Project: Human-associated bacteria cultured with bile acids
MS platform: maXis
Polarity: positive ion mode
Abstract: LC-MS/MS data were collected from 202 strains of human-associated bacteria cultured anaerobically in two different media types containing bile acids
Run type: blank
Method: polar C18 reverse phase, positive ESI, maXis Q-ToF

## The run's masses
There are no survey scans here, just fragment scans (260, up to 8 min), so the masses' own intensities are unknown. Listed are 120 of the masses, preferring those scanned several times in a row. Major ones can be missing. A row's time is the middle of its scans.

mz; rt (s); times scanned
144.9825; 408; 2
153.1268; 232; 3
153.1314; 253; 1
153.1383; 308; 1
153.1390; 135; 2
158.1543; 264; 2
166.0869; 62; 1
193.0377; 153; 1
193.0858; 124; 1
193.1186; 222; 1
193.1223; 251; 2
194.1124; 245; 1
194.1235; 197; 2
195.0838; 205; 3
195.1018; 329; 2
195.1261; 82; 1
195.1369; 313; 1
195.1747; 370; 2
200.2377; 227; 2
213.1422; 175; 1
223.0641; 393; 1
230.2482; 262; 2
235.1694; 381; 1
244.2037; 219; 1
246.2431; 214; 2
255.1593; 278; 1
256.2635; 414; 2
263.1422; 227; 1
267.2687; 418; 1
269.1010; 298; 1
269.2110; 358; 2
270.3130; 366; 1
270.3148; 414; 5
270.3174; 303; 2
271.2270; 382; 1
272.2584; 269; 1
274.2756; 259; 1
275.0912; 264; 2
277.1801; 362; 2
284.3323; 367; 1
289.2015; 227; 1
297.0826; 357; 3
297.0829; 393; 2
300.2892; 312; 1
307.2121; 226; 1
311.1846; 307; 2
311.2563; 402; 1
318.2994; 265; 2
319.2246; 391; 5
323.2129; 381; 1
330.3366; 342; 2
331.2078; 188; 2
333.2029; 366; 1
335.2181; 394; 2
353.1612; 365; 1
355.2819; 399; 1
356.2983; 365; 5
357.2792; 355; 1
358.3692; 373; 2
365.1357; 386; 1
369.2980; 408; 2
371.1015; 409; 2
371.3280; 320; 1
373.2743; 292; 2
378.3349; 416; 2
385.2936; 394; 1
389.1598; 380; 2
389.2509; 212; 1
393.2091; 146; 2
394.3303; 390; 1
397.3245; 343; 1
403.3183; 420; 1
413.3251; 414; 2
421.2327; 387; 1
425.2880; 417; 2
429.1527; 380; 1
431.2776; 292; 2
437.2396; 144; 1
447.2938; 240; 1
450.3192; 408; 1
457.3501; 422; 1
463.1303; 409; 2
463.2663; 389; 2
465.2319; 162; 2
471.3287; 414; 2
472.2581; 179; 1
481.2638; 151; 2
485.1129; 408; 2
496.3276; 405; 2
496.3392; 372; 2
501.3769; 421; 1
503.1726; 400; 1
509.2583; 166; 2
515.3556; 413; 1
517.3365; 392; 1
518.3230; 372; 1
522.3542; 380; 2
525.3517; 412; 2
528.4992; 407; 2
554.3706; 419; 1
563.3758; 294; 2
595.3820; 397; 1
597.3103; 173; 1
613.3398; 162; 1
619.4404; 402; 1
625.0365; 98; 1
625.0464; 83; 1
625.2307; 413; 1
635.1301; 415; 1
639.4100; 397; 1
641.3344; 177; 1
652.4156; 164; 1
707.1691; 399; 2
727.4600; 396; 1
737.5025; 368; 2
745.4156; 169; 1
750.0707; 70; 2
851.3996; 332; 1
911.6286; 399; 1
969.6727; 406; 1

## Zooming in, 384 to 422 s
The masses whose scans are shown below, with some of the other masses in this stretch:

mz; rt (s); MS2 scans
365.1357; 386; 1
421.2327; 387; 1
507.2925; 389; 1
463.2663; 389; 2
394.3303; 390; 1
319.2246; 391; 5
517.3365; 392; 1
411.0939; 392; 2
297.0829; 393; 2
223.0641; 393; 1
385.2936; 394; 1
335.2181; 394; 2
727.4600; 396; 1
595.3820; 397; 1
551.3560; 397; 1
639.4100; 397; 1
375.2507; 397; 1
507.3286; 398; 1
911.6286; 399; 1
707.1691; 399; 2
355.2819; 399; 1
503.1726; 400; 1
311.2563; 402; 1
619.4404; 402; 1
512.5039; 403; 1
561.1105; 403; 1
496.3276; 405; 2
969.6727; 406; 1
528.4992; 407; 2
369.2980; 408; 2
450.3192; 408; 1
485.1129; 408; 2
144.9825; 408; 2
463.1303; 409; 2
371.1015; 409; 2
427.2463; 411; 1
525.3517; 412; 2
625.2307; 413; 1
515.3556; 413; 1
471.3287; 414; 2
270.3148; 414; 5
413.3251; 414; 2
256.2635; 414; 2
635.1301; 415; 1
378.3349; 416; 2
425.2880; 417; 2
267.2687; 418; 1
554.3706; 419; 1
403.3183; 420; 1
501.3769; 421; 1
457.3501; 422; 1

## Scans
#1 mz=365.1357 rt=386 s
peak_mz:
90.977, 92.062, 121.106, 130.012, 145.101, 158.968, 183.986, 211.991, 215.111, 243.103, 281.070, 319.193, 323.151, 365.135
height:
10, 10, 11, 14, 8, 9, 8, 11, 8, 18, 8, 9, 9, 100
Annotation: By mass alone: 145.101 C11H13+.

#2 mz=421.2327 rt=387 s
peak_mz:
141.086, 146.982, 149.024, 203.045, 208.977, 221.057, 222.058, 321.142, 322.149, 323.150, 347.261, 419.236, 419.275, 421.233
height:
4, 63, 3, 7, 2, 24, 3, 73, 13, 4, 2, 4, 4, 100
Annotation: C18H39NaO7P+; most likely C18H39O7P as [M+Na]+. No structure assigned.
Peak assignments: 146.982 C2H5NaO4P+ | 203.045 C6H13NaO4P+ | 321.142 C12H27NaO6P+ | 421.233 C18H39NaO7P+ (precursor)
Chance of each structure for C18H39O7P [M+Na]+: Tri(butoxyethyl)phosphate, CCCCOCCOP(=O)(OCCOCCCC)OCCOCCCC (17%) | other (83%)

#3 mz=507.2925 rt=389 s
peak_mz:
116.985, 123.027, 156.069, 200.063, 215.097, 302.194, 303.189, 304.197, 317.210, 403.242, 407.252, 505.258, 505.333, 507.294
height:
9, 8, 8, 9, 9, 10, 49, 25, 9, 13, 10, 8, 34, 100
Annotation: Best ion formula, uncertain: C26H44NaO8+. This scan alone may not settle the call.

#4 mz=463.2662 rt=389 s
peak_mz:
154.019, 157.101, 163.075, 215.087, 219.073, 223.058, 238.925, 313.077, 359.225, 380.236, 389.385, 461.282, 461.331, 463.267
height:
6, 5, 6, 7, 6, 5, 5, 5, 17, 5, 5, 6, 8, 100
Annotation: Best ion formula, uncertain: C24H40NaO7+. This scan alone may not settle the call.

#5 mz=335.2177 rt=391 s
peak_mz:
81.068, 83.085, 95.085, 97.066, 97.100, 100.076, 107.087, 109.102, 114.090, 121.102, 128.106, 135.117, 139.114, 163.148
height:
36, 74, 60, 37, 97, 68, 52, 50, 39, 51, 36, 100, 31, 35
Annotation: By mass alone: 163.148 C12H19+, 135.117 C10H15+, 100.076 C5H10NO+, 95.085 C7H11+, 83.085 C6H11+.

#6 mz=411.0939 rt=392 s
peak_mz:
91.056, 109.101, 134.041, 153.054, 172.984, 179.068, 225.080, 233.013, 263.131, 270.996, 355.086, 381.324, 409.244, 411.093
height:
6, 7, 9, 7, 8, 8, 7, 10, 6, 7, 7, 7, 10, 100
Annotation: Best ion formula, uncertain: C20H15F3N2NaO3+. This ion alone may not settle the call.

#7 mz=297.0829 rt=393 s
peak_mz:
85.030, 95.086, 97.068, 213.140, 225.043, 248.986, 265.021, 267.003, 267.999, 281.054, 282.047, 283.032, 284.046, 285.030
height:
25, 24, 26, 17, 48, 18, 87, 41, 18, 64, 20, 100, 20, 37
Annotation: Likely siloxane background ion. This scan alone may not settle the call.

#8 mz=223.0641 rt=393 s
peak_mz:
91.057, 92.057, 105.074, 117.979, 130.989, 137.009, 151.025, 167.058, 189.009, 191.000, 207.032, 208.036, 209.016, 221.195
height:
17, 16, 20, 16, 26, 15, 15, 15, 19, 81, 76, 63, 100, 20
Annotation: Likely siloxane background ion. This scan alone may not settle the call.

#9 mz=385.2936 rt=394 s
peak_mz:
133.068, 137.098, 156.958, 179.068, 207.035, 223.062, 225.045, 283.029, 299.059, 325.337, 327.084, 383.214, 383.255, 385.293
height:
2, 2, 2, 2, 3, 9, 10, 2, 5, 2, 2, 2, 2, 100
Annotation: Likely siloxane background ion. This scan alone may not settle the call.

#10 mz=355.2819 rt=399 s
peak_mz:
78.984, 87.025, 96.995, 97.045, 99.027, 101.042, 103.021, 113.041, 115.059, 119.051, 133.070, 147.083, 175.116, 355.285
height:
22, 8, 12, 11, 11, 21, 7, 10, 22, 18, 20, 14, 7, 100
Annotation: Best ion formula, uncertain: C21H39O4+. This scan alone may not settle the call. Much of the strong signal is not assigned to this ion.

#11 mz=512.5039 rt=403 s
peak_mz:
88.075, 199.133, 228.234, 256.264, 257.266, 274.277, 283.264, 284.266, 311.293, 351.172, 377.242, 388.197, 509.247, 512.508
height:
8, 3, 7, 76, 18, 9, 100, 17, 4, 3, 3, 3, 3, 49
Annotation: Composition C32H66NO3+; not identified further. This scan alone may not settle the call.
Peak assignments: 88.075 C4H10NO+ | 256.264 C16H34NO+ | 283.264 C18H35O2+ | 311.293 C20H39O2+ | 512.508 C32H66NO3+ (precursor)

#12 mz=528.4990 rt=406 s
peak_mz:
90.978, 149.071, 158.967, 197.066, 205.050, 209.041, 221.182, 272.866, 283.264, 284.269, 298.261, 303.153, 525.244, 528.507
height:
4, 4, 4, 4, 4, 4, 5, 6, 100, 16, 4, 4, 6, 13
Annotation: Best ion formula, uncertain: C32H66NO4+. Class: Fatty Acyls.
Peak assignments: 283.264 C18H35O2+
Chance of each structure for C32H62O4 [M+NH4]+: ethyl 12-dodecanoyloxyoctadecanoate, CCCCCCCCCCCC(=O)OC(CCCCCC)CCCCCCCCCCC(=O)OCC (4%) | diundecan-6-yl decanedioate, CCCCCC(CCCCC)OC(=O)CCCCCCCCC(=O)OC(CCCCC)CCCCC (3%) | 4-tetradecanoyloxybutyl tetradecanoate, CCCCCCCCCCCCCC(=O)OCCCCOC(=O)CCCCCCCCCCCCC (3%) | other (90%)

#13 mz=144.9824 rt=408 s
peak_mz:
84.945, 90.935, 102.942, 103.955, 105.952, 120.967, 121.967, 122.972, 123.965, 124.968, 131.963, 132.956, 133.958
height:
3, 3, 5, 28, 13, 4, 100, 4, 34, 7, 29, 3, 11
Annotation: Likely inorganic or metal-containing ion.

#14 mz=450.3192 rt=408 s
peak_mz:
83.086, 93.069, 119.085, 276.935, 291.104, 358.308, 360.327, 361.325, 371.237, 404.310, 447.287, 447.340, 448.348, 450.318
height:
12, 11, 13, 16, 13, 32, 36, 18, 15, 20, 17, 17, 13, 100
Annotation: By mass alone: 119.085 C9H11+, 93.069 C7H9+, 83.086 C6H11+.

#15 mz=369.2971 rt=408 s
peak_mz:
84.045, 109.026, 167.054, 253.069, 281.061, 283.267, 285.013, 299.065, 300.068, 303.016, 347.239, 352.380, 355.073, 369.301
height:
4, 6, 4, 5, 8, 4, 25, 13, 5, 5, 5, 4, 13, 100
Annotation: By mass alone: 84.045 C4H6NO+. Commonly read as 84.045 (glutamate or glutamine fragment), though other structures fit.

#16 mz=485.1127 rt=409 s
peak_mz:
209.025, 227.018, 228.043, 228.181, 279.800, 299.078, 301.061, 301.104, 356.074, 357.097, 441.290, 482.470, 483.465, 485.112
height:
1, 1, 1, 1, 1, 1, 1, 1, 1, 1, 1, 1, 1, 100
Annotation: Composition C23H21F3N2NaO3S+; not identified further. This ion alone may not settle the call.
Peak assignments: 227.018 C10H8FO3S+ | 485.112 C23H21F3N2NaO3S+ (precursor)

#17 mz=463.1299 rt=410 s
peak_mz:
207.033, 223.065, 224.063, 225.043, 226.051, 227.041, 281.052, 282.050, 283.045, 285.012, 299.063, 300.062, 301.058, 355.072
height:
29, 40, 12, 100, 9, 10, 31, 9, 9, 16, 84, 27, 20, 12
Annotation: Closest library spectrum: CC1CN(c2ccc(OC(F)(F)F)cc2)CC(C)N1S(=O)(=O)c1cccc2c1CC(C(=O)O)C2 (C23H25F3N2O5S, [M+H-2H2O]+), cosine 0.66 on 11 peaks; too weak to name it.

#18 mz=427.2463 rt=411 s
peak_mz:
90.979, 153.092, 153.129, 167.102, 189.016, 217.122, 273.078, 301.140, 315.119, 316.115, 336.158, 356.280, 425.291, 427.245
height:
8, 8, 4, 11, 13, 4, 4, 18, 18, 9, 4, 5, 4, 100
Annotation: Best ion formula, uncertain: C24H36NaO5+.

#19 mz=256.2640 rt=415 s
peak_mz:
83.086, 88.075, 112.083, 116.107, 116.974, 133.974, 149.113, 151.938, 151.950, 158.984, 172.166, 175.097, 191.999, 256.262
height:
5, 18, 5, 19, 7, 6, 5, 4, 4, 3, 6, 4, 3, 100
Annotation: C16H34NO+; most likely C16H33NO as [M+H]+. No structure assigned.

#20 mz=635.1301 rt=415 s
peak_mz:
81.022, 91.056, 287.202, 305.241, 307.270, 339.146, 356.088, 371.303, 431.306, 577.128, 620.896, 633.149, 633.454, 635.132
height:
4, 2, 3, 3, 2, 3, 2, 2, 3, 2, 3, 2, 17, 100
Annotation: Likely inorganic or metal-containing ion. This scan alone may not settle the call.

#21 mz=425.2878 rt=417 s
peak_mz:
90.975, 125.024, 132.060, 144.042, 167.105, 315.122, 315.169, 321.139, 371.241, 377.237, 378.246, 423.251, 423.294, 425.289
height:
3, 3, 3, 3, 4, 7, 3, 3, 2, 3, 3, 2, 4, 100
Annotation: Best ion formula, uncertain: C22H42NaO6+. This scan alone may not settle the call.

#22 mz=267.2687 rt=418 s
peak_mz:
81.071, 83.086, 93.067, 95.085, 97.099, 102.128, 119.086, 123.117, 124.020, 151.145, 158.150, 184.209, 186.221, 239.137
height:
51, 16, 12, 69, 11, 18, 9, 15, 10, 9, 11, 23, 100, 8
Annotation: Composition C18H35O+; not identified further. Much of the strong signal is not assigned to this ion.

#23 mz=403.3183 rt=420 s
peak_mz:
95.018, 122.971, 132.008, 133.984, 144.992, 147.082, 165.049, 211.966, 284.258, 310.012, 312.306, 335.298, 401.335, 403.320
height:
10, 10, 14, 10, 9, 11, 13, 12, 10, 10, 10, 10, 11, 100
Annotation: Best ion formula, uncertain: C26H43O3+. This scan alone may not settle the call.

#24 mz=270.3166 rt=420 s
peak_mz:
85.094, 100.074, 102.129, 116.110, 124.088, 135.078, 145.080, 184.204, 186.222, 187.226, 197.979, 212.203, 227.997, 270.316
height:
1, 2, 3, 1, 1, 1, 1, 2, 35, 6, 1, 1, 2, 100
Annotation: Composition C18H40N+; not identified further. Class: Organonitrogen compounds. This scan alone may not settle the call.
Peak assignments: 102.129 C6H16N+ | 186.222 C12H28N+ | 270.316 C18H40N+ (precursor)

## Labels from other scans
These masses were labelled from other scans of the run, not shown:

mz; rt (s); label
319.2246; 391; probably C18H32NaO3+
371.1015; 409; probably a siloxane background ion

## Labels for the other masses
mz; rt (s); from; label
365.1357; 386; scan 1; not assigned
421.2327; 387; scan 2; probably C18H39O7P [M+Na]+
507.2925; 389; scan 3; tentatively C26H44NaO8+
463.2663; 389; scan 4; tentatively C24H40NaO7+
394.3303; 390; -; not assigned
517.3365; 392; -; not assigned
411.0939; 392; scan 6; tentatively C20H15F3N2NaO3+
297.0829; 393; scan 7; probably a siloxane background ion
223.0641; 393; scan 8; probably a siloxane background ion
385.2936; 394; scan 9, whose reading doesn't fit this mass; not assigned
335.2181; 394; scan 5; not assigned
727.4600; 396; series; probably an ethoxylated polymer, one of a series 44.026 Da apart in neutral mass
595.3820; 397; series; probably an ethoxylated polymer, one of a series 44.026 Da apart in neutral mass
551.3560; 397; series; probably an ethoxylated polymer, one of a series 44.026 Da apart in neutral mass
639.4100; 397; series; probably an ethoxylated polymer, one of a series 44.026 Da apart in neutral mass
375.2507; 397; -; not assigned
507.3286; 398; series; probably an ethoxylated polymer, one of a series 44.026 Da apart in neutral mass
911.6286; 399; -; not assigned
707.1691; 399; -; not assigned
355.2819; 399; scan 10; tentatively C21H39O4+ (the spectrum may be mixed)
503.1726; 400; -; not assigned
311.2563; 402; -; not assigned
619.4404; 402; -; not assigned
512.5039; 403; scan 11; probably C32H66NO3+
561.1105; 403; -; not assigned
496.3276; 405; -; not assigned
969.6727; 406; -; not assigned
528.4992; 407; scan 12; tentatively C32H66NO4+
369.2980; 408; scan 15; not assigned
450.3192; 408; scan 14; not assigned
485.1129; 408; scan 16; probably C23H21F3N2NaO3S+
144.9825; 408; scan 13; probably an inorganic or metal-containing ion
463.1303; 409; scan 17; not assigned
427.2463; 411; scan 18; tentatively C24H36NaO5+
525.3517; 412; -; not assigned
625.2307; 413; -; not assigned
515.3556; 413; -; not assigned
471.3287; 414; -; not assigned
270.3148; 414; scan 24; probably C18H40N+
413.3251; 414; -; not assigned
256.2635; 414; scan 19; probably C16H33NO [M+H]+
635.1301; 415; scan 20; probably an inorganic or metal-containing ion
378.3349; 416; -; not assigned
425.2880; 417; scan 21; tentatively C22H42NaO6+
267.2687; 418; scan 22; probably C18H35O+ (the spectrum may be mixed)
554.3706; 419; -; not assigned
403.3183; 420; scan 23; tentatively C26H43O3+
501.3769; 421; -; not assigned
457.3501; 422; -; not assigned